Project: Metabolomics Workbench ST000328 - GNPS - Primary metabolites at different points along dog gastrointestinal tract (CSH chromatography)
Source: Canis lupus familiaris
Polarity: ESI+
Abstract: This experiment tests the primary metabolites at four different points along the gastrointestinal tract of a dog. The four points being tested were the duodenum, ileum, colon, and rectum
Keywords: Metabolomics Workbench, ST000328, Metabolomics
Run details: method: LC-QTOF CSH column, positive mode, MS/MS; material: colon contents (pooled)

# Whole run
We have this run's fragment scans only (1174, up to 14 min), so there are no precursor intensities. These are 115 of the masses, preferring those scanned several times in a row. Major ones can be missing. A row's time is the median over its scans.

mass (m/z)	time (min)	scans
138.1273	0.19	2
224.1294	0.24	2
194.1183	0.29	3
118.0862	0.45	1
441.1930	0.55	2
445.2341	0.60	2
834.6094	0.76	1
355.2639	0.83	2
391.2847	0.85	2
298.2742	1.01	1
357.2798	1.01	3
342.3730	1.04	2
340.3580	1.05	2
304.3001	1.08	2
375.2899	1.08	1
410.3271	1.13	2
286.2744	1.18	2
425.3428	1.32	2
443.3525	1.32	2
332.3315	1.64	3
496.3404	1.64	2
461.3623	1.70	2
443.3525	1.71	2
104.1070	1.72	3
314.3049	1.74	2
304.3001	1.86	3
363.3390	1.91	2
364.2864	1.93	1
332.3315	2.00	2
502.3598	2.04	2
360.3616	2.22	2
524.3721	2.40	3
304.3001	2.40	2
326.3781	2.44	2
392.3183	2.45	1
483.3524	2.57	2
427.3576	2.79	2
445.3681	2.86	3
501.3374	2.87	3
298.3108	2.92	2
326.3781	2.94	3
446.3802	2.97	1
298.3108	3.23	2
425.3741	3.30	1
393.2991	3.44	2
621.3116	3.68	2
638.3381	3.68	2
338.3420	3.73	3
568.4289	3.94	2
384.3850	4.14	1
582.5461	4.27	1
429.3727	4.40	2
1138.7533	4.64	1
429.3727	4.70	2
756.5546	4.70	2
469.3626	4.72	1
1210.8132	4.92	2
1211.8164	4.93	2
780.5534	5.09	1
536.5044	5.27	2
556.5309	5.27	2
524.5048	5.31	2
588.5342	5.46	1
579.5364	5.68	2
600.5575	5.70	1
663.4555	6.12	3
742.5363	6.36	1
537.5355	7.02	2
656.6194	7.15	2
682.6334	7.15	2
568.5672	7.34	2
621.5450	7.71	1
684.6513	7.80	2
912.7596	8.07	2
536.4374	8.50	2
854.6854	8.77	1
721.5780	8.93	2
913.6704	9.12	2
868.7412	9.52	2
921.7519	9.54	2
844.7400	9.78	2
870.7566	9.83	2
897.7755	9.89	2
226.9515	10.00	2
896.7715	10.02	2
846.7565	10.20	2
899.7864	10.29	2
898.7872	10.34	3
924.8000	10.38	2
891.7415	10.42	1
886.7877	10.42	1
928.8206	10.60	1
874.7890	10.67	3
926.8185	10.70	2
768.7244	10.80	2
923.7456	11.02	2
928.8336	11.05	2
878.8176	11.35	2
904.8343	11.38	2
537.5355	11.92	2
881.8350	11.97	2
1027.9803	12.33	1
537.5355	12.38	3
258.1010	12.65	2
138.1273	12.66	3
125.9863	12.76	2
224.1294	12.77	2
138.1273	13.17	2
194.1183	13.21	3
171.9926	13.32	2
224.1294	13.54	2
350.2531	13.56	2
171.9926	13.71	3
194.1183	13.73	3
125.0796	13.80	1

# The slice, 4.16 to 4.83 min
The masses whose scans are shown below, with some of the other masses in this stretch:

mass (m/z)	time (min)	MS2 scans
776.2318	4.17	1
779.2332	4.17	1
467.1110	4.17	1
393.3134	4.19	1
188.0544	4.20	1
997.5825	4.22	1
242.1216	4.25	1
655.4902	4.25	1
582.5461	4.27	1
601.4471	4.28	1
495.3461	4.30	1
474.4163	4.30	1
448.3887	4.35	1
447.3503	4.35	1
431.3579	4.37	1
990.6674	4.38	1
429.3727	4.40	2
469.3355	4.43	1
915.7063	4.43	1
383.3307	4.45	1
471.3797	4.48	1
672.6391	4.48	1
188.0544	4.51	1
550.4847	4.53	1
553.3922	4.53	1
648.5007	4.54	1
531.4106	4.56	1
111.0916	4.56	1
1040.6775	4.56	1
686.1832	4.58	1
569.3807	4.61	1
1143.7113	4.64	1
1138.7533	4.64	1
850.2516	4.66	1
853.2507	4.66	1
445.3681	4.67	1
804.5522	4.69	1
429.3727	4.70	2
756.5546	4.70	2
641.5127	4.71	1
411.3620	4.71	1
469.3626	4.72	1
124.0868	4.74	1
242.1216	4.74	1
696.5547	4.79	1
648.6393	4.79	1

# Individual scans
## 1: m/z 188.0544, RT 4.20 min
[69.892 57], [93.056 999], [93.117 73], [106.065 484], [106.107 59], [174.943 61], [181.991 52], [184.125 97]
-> Candidate ion formulas, none certain: C7H10NO5+ 0.25.

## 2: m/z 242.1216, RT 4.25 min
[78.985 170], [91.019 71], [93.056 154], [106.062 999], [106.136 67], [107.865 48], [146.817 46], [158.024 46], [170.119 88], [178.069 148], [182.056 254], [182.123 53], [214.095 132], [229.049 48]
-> Ion formula probably C12H20NO2S+. This scan alone may not settle the call. Some main peaks are unassigned, so the spectrum may be mixed.

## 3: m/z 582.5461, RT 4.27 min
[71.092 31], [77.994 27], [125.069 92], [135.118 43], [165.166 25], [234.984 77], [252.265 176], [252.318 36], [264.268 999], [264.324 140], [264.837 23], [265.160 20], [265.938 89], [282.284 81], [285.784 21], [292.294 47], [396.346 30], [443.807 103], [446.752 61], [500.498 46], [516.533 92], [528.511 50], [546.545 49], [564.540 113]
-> Probably Cer 36:1;O3, C36H71NO4, as [M+H]+. Estimated probability 0.74.
Peaks: 528.511 C36H66NO+; 264.268 C18H34N+; 135.118 C10H15+

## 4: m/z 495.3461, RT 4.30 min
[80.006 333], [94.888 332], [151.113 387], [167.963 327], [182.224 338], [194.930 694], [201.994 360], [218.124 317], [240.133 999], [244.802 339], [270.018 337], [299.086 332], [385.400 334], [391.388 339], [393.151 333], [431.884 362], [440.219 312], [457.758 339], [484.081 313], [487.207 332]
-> Ion formula probably C27H52KO5+. This ion alone may not settle the call. Some main peaks are unassigned, so the spectrum may be mixed.

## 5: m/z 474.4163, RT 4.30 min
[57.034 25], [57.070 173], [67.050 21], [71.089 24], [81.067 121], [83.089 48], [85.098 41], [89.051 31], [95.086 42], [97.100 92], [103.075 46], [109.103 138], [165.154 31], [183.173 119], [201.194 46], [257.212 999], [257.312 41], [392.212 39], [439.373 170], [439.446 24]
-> Level 3: DG 12:0_12:0 | C27H52O5 | [M+NH4]+. The spectrum gives chain length, not branching or attachment site.
Peaks: 257.212 C15H29O3+; 183.173 C12H23O+; 103.075 C5H11O2+; 95.086 C7H11+; 57.070 C4H9+

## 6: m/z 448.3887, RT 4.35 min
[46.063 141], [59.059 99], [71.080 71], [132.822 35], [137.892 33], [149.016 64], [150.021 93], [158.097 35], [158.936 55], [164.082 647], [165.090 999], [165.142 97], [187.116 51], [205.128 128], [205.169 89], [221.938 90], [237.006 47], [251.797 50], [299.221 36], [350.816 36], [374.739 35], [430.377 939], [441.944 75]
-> Neutral losses: H2O to 430.377. Candidate ion formulas, none certain: C27H50N3O2+ 0.74. The first would be C27H49N3O2 as [M+H]+. If C27H50N3O2+: assigned product ions: 430.377 C27H48N3O+, 205.169 C13H21N2+, 165.090 C10H13O2+, 164.082 C8H10N3O+.

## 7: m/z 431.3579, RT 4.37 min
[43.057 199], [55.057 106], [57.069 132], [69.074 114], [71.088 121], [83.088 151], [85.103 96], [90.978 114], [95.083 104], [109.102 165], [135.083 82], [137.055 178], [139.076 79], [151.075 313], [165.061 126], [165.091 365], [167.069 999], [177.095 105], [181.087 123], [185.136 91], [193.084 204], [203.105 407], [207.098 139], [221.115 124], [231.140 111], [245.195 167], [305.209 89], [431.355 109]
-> Low-mass fragments fit 109.102 C8H13+, 57.069 C4H9+.

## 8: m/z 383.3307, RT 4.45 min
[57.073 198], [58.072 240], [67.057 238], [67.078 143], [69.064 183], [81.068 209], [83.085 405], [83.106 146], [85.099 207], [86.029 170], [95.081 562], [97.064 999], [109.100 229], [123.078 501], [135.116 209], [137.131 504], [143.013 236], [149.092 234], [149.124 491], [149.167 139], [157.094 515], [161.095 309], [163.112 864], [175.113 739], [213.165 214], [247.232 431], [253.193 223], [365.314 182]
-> Low-mass fragments fit 135.116 C10H15+, 83.085 C6H11+.

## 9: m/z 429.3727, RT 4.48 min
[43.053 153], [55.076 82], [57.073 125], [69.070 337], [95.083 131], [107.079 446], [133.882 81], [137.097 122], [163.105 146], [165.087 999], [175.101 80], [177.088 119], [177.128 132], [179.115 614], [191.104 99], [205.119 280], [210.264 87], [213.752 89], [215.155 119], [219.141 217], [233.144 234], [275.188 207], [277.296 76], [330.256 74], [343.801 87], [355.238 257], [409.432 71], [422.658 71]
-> Ion formula probably C29H49O2+. Some main peaks are unassigned, so the spectrum may be mixed.

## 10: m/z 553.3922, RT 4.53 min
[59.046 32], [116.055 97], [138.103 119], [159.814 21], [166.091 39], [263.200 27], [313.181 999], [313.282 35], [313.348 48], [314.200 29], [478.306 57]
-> [M+Na]+ of C30H58O5S; a weak lead is CCCCCCCCCCCCOC(=O)CCSCCC(=O)OCCCCCCC(O)CCCCC or something close to it. This ion alone may not settle the call. Estimated probability 0.58.
Peaks: 313.348 C21H45O+

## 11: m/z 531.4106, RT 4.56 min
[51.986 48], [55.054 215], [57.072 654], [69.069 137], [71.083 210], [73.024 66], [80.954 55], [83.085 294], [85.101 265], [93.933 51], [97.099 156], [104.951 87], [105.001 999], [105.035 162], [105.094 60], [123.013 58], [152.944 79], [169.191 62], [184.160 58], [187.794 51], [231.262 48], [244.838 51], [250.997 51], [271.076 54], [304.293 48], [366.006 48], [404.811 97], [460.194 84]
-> Elutes with scan 10, and together they fit one molecule, C30H58O5S, as [M+Na]+ there and [M+H]+ here. Without that clue: [M+H]+ of C30H58O5S; a weak lead is Didodecyl 3,3'-sulphinylbispropionate, CCCCCCCCCCCCOC(=O)CC[S+]([O-])CCC(=O)OCCCCCCCCCCCC or something close to it. Estimated probability 0.50.
Peaks: 105.001 C3H5O2S+; 85.101 C6H13+; 83.085 C6H11+; 69.069 C5H9+; 55.054 C4H7+

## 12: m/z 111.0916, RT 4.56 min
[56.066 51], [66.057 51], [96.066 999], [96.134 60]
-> Ion formula probably C6H11N2+. Some main peaks are unassigned, so the spectrum may be mixed.

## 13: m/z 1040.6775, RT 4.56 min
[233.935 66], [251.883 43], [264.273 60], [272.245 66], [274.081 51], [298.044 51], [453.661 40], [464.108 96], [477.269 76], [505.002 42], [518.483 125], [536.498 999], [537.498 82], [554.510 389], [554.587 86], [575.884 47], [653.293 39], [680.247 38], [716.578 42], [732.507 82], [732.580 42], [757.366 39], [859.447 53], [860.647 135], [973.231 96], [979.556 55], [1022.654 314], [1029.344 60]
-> Ion C52H98NO19+, likely [M+H]+ of C52H97NO19; structure open. Some main peaks are unassigned, so the spectrum may be mixed.

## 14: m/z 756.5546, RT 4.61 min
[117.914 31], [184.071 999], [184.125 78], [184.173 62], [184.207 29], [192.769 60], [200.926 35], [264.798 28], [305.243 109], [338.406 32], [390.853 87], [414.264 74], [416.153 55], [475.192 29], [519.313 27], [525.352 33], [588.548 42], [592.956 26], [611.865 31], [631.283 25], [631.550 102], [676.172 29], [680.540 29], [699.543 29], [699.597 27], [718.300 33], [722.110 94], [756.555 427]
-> Ion formula probably C42H79NO8P+.

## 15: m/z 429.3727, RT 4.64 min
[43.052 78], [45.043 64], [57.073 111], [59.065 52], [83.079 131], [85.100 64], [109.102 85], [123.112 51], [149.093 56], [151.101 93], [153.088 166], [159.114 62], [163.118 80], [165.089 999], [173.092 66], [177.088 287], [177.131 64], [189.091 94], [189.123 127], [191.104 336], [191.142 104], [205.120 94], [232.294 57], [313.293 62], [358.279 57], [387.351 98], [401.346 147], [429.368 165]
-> The ion is C29H49O2+. Some main peaks are unassigned, so the spectrum may be mixed.

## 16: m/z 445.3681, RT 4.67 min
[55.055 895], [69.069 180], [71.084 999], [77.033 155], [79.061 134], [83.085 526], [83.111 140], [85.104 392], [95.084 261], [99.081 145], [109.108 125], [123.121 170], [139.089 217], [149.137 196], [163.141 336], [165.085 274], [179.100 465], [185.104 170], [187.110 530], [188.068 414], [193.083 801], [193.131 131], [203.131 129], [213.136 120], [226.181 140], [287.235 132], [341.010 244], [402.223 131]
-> The ion is C29H49O3+. Some main peaks are unassigned, so the spectrum may be mixed.

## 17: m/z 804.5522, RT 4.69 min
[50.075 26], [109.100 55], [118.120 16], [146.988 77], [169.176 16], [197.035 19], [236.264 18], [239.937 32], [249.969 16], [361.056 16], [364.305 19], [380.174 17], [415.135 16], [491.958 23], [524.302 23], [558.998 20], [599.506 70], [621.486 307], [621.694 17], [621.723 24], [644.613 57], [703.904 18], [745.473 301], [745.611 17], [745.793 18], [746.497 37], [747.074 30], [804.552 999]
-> Ion C44H80NNaO8P+, likely [M+Na]+ of C44H80NO8P; structure open. Estimated probability 0.77. Class: Glycerophospholipids.
Peaks: 804.552 C44H80NNaO8P+ precursor; 745.473 C41H71NaO8P+; 644.613 C43H80O3+•; 364.305 C19H42NO5+; 109.100 C8H13+

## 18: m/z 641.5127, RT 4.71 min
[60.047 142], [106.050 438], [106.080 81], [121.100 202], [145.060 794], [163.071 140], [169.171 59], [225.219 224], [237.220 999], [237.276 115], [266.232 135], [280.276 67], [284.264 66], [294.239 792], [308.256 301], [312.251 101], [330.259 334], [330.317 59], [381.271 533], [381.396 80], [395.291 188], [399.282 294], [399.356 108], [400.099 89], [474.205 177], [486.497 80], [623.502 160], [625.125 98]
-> Ion C36H69N2O7+, likely [M+H]+ of C36H68N2O7; structure open. Estimated probability 0.96.
Peaks: 623.502 C36H67N2O6+; 399.356 C23H47N2O3+; 399.282 C21H39N2O5+; 395.291 C22H39N2O4+; 312.251 C18H34NO3+; 308.256 C19H34NO2+; 237.220 C16H29O+; 163.071 C5H11N2O4+; 145.060 C5H9N2O3+; 121.100 C9H13+; 106.050 C3H8NO3+
Possible structures for C36H68N2O7 [M+H]+ (probability): NAGlySer 15:0/16:0, CCCCCCCCCCCCCCC(=O)OC(CCCCCCCC)CCCCCCC(=O)NCC(=O)NC(CO)C(=O)O, p=15%; CC(C)CCCCCCCCCCCC(=O)OC(CCCCCCCCCCC(C)C)CC(=O)NCC(=O)NC(CO)C(=O)O, p=14%; CCCCCCCCCCCCCC(=O)OC(CCCCCCCC)CCCCCCCC(=O)NCC(=O)NC(CO)C(=O)O, p=8%; Topostin D (D640), CCCCCCCCCCCCCC(CC(=O)NCC(=O)NC(CO)C(=O)O)OC(=O)CCCCCCCCCCCC(C)C, p=8%; CCCCCCCCCCCC(CCCCCCCC(=O)NCC(=O)NC(CO)C(=O)O)OC(=O)CCCCCCCCCC, p=3%; something else, p=52%

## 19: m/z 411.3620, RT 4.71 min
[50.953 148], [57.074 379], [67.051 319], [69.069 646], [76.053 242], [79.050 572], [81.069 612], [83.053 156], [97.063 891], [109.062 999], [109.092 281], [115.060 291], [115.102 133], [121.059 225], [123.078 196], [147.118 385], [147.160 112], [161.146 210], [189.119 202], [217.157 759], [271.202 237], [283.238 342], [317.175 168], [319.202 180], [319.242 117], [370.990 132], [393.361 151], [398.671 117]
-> Ion formula probably C29H47O+. This ion alone may not settle the call. Some main peaks are unassigned, so the spectrum may be mixed.

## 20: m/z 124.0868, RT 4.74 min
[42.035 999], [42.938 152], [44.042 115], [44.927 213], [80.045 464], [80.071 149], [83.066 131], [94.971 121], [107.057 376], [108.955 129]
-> Ion formula probably C6H10N3+. This spectrum alone may not be enough to confirm it.

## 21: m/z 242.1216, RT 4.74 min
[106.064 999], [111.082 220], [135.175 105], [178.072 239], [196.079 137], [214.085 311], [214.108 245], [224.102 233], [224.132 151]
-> Neutral losses: C2H6O to 196.079. Low-mass fragments fit 106.064 C7H8N+.

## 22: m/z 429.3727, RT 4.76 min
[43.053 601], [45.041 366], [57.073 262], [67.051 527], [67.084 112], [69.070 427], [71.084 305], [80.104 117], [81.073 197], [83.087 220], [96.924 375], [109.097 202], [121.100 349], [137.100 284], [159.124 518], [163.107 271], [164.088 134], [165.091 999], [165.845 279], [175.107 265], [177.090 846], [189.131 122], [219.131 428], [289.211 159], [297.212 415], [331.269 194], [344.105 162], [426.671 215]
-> Ion formula probably C29H49O2+. Some main peaks are unassigned, so the spectrum may be mixed.

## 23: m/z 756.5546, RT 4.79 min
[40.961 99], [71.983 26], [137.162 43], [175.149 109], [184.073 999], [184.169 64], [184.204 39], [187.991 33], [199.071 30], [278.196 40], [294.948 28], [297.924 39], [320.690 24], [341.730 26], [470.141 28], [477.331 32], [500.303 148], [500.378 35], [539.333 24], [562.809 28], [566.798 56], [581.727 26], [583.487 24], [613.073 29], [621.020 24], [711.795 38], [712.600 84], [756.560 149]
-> phosphatidylcholine; PC 34:3; C42H78NO8P; [M+H]+. Sum composition; the individual chains are not resolved.
Peaks: 756.560 C42H79NO8P+ precursor; 184.169 C11H22NO+; 184.073 C5H15NO4P+

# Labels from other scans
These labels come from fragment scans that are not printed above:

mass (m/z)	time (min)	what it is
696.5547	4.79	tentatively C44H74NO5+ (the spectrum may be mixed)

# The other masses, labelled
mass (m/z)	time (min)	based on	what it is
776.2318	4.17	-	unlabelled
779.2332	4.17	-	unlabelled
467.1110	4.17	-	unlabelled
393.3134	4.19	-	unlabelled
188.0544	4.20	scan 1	unlabelled
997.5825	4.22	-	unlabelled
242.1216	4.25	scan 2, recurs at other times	tentatively C12H20NO2S+ (the spectrum may be mixed) (perhaps background, or a peak's tail)
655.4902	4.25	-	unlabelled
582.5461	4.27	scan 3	likely Cer 36:1;O3, C36H71NO4 [M+H]+
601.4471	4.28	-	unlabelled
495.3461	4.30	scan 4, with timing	probably [M+K]+ of the molecule that gives 474.4163 (DG 12:0_12:0)
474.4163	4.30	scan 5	DG 12:0_12:0, C27H52O5 [M+NH4]+
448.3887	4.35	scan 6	unlabelled
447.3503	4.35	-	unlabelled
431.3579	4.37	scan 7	unlabelled
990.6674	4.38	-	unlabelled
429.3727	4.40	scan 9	tentatively C29H49O2+ (the spectrum may be mixed)
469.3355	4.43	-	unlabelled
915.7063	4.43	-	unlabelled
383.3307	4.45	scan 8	unlabelled
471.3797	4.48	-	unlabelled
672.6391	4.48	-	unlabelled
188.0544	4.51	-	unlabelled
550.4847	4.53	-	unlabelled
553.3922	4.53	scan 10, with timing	tentatively CCCCCCCCCCCCOC(=O)CCSCCC(=O)OCCCCCCC(O)CCCCC or an isomer, C30H58O5S [M+Na]+, usually a lab contaminant, though it may just be [M+Na]+ of the molecule that gives 531.4106 (tentatively Didodecyl 3,3'-sulphinylbispropionate or an isomer), usually a lab contaminant
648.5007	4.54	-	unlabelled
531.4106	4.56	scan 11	tentatively Didodecyl 3,3'-sulphinylbispropionate or an isomer, C30H58O5S [M+H]+, usually a lab contaminant
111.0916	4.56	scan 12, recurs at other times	tentatively C6H11N2+ (the spectrum may be mixed) (perhaps background, or a peak's tail)
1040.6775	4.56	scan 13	probably C52H97NO19 [M+H]+ (the spectrum may be mixed)
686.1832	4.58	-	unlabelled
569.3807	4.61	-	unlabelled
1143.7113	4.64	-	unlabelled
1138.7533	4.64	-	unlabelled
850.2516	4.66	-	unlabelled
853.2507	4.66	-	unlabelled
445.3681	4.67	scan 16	probably C29H49O3+ (the spectrum may be mixed)
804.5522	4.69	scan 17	probably C44H80NO8P [M+Na]+
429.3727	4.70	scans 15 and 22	probably C29H49O2+ (the spectrum may be mixed)
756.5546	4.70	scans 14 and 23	PC 34:3, C42H78NO8P [M+H]+
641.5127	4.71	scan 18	probably C36H68N2O7 [M+H]+
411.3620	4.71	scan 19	tentatively C29H47O+ (the spectrum may be mixed)
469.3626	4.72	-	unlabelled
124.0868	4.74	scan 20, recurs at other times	tentatively C6H10N3+ (perhaps background, or a peak's tail)
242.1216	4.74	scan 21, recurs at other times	unlabelled (perhaps background, or a peak's tail)
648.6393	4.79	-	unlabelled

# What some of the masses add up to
- At 4.30 min, 2 masses probably come from one molecule, DG 12:0_12:0 (C27H52O5): 474.4163 [M+NH4]+ and 495.3461 [M+K]+.